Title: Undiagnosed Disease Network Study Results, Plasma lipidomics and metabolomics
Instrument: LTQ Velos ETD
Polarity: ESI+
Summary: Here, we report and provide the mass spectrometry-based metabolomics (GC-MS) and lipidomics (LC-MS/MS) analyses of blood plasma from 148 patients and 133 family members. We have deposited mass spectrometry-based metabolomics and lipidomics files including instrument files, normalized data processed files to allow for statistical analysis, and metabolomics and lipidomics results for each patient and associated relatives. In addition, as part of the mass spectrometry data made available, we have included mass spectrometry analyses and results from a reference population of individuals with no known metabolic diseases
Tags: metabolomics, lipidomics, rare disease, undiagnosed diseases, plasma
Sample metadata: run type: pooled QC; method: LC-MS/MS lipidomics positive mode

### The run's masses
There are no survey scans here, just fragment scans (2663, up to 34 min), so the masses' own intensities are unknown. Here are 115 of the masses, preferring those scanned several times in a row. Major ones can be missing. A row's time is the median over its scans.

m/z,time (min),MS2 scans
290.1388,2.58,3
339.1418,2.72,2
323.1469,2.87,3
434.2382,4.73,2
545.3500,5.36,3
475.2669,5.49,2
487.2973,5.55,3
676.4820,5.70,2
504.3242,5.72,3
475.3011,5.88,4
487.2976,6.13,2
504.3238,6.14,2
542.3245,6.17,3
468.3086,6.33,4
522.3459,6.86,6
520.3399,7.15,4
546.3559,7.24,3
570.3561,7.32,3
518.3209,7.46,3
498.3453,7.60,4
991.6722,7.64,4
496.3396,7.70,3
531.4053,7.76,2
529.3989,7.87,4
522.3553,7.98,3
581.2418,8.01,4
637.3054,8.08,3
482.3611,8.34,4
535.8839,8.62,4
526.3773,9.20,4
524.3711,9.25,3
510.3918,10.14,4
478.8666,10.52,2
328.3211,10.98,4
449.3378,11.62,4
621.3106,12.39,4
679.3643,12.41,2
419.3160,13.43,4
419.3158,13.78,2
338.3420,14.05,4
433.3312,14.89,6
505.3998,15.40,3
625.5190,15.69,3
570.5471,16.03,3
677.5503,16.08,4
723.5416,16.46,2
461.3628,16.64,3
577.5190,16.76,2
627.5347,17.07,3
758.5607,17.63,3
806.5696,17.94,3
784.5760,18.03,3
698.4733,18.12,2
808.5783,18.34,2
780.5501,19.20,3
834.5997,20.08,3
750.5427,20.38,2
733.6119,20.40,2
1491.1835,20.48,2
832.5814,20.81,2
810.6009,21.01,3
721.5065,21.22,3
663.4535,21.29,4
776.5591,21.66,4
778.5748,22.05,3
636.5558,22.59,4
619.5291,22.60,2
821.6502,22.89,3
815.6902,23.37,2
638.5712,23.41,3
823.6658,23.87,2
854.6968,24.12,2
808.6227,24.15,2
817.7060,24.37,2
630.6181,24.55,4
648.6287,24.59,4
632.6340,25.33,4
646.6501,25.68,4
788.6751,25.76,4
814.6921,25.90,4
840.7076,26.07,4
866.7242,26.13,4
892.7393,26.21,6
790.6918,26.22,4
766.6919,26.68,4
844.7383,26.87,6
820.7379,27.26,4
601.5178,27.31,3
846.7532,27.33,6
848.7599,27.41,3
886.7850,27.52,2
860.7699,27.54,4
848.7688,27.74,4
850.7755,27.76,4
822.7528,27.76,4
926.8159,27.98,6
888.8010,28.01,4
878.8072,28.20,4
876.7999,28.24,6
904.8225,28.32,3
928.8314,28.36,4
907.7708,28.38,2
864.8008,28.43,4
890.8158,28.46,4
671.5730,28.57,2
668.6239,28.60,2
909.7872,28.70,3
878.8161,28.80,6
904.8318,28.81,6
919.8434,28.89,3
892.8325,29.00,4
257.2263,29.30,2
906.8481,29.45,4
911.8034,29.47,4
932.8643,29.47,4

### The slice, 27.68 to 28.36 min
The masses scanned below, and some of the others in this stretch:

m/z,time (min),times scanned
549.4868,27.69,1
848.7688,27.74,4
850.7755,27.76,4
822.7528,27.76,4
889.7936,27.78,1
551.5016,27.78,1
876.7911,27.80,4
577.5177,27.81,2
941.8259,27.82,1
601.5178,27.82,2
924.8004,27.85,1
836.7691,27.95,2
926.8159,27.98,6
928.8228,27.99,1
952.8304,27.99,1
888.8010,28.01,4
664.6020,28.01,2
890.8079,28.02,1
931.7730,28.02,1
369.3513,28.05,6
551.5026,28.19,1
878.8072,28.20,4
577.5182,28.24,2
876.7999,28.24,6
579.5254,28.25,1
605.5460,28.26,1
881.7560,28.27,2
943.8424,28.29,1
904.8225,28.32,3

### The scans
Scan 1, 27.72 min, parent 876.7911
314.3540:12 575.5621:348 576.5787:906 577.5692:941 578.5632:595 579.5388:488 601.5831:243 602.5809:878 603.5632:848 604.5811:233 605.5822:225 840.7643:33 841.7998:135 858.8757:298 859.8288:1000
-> Ion formula probably C55H104NO6+. What was isolated is the M+2 isotope of that ion.

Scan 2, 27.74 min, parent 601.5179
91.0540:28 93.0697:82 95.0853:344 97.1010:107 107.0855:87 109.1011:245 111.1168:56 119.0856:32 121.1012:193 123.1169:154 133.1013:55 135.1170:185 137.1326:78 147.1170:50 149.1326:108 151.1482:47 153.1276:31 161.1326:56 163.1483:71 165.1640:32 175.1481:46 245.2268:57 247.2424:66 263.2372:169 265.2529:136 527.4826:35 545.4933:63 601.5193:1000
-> Ion C39H69O4+, likely [M+H-H2O]+ of C39H70O5; structure open.

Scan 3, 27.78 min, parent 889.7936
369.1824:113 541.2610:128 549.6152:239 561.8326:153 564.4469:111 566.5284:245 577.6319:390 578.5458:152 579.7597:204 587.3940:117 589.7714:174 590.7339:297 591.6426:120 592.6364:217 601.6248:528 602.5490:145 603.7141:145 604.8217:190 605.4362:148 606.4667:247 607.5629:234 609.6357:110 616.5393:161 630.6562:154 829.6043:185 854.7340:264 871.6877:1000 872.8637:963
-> Ion formula probably C55H105N2O6+. Another ion of the same compound would help confirm this.

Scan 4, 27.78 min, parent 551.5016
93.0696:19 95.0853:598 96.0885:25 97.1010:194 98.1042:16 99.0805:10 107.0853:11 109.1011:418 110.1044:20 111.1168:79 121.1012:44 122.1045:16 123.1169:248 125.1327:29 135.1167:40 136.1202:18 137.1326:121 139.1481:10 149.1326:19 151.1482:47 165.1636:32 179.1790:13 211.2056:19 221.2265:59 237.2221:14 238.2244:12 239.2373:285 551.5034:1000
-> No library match. Tentative formulas, best first: C35H67O4+, score 0.65. If C35H67O4+: assigned product ions: 239.2373 C16H31O+, 123.1169 C9H15+, 109.1011 C8H13+, 95.0853 C7H11+.

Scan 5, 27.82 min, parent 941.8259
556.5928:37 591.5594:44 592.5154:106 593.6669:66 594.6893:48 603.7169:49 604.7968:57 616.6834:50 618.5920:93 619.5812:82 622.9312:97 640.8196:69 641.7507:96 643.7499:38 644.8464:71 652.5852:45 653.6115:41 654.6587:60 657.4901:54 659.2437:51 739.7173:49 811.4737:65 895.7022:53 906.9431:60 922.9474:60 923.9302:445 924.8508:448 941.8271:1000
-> Ion formula probably C59H109N2O6+. Another ion of the same compound would help confirm this.

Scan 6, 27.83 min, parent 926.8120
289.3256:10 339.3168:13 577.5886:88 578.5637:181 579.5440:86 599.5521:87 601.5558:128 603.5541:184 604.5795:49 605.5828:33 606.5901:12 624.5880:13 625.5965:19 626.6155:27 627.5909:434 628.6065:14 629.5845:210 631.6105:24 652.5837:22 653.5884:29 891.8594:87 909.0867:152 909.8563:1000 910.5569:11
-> Ion formula probably C59H108NO6+. This scan alone may not settle the call. Some main peaks are unassigned, so the spectrum may be mixed.

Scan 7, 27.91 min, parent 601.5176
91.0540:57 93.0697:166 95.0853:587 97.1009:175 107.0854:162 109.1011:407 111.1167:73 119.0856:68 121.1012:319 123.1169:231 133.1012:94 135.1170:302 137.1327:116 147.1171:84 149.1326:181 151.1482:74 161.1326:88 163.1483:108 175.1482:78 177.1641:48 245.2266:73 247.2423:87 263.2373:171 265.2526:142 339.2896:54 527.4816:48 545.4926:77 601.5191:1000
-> Ion C39H69O4+, likely [M+H-H2O]+ of C39H70O5; structure open.

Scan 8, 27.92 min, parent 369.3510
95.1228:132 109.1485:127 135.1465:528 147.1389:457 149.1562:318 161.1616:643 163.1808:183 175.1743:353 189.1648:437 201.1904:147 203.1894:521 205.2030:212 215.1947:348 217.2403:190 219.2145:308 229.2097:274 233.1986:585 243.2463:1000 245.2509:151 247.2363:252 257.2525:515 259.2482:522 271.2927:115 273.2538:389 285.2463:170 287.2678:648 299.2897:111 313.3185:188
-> Ion formula probably C27H45+. This scan alone may not settle the call. Some main peaks are unassigned, so the spectrum may be mixed.

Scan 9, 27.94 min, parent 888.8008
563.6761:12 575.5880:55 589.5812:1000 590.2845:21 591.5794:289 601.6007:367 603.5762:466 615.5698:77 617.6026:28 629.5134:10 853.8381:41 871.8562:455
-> Composition C56H106NO6+; not identified further.

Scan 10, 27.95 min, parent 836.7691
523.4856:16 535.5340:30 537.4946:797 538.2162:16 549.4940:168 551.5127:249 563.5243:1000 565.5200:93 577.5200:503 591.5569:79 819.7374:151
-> Ion formula probably C52H102NO6+.

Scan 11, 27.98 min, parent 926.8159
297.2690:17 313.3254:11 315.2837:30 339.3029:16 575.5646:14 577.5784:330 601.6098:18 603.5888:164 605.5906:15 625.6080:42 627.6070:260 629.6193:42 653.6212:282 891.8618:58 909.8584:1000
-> Composition C59H108NO6+; not identified further. This scan alone may not settle the call.

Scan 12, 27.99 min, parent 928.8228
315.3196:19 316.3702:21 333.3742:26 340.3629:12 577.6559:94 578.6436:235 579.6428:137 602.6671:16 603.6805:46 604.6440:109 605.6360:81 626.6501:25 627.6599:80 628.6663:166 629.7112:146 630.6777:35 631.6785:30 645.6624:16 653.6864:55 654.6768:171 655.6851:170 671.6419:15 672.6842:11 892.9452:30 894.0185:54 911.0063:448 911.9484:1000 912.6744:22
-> Composition C59H108NO6+; not identified further. What was isolated is the M+2 isotope of that ion.

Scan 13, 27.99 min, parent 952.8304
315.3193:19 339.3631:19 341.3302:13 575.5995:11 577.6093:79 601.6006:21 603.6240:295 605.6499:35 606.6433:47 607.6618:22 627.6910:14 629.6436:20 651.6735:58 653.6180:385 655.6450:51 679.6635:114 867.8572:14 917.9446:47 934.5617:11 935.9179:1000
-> Ion formula probably C61H110NO6+. This scan alone may not settle the call. Some main peaks are unassigned, so the spectrum may be mixed.

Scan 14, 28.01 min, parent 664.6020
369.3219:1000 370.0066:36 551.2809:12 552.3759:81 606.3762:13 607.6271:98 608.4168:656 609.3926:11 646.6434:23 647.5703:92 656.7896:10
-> Ion formula probably C45H78NO2+. This scan alone may not settle the call. Some main peaks are unassigned, so the spectrum may be mixed.

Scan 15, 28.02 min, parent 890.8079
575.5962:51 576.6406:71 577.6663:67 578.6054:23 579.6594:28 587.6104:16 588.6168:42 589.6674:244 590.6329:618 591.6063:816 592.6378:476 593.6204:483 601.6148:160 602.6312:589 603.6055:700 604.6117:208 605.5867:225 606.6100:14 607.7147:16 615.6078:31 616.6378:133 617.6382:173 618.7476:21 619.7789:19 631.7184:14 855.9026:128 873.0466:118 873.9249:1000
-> Ion formula probably C56H106NO6+. What was isolated is the M+2 isotope of that ion.

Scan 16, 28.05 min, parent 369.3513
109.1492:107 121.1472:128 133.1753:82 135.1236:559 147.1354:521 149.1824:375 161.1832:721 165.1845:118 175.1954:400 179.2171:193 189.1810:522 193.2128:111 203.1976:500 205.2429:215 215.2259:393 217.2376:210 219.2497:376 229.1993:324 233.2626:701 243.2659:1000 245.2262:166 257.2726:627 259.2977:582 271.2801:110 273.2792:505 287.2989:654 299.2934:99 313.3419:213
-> Ion formula probably C27H45+. This scan alone may not settle the call. Some main peaks are unassigned, so the spectrum may be mixed.

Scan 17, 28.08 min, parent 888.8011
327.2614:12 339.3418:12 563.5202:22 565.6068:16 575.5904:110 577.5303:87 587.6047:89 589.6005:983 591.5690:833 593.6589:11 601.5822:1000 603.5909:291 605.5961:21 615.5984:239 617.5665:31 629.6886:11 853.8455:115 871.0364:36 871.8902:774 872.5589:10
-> Ion formula probably C56H106NO6+. This scan alone may not settle the call.

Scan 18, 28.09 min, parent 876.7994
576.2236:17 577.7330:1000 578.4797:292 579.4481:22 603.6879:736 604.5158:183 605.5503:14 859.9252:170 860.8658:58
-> Composition C55H106NO6+; not identified further. This scan alone may not settle the call.

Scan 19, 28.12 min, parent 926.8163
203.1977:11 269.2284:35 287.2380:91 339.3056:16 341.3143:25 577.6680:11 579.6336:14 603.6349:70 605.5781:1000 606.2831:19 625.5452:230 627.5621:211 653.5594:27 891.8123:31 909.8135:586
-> Composition C59H108NO6+; not identified further. This scan alone may not settle the call.

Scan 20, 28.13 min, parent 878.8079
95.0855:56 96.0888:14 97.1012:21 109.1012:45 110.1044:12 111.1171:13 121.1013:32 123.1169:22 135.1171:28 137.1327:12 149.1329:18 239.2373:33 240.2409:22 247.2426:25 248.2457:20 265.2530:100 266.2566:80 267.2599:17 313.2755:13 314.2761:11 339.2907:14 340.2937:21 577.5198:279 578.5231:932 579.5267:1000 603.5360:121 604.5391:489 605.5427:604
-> Composition C55H106NO6+; not identified further. What was isolated is the M+2 isotope of that ion.

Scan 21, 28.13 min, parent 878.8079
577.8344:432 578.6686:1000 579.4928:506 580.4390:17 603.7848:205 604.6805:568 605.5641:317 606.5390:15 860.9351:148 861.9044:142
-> Ion formula probably C55H106NO6+. What was isolated is the M+2 isotope of that ion.

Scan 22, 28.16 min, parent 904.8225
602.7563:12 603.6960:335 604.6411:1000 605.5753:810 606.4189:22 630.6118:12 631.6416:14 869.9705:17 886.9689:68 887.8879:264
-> Ion formula probably C57H108NO6+. Class: Glycerolipids. What was isolated is the M+2 isotope of that ion.

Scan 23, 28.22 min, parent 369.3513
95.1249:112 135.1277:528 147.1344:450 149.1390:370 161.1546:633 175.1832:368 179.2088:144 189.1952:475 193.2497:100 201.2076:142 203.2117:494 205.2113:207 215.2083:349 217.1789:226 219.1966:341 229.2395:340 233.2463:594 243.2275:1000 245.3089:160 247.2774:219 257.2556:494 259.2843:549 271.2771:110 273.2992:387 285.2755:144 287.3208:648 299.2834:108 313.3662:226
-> Composition C27H45+; not identified further. This scan alone may not settle the call. Some main peaks are unassigned, so the spectrum may be mixed.

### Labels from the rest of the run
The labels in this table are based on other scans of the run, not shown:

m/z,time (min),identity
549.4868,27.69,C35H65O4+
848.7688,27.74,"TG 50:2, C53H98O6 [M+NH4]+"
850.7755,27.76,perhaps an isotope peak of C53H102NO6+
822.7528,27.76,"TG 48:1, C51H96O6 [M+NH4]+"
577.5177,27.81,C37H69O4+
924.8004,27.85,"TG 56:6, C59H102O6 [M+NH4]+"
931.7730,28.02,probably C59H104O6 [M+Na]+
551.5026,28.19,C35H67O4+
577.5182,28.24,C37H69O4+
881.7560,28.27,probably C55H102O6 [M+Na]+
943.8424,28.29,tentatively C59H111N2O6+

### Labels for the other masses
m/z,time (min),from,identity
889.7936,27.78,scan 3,tentatively C55H105N2O6+
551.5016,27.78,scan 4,no label
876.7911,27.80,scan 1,perhaps an isotope peak of C55H104NO6+
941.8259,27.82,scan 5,tentatively C59H109N2O6+
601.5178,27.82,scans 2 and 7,probably C39H70O5 [M+H-H2O]+
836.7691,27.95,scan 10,tentatively C52H102NO6+
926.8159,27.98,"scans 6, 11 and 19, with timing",probably [M+NH4]+ of the molecule that gives 931.7730 (C59H104O6)
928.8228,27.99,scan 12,perhaps an isotope peak of C59H108NO6+
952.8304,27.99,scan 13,tentatively C61H110NO6+ (the spectrum may be mixed)
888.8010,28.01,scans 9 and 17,probably C56H106NO6+
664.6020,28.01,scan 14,tentatively C45H78NO2+ (the spectrum may be mixed)
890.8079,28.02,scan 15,perhaps an isotope peak of C56H106NO6+
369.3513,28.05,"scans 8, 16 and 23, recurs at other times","tentatively C27H45+ (the spectrum may be mixed) (perhaps background, or a peak's tail)"
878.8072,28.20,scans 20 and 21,perhaps an isotope peak of C55H106NO6+
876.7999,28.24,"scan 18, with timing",probably [M+NH4]+ of the molecule that gives 881.7560 (C55H102O6)
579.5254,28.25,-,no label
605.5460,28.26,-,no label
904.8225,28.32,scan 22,perhaps an isotope peak of C57H108NO6+

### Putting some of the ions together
- At 28.02 min, 2 masses probably come from one molecule, C59H104O6: 931.7730 [M+Na]+ and 926.8159 [M+NH4]+.
- At 28.27 min, 2 masses probably come from one molecule, C55H102O6: 881.7560 [M+Na]+ and 876.7999 [M+NH4]+.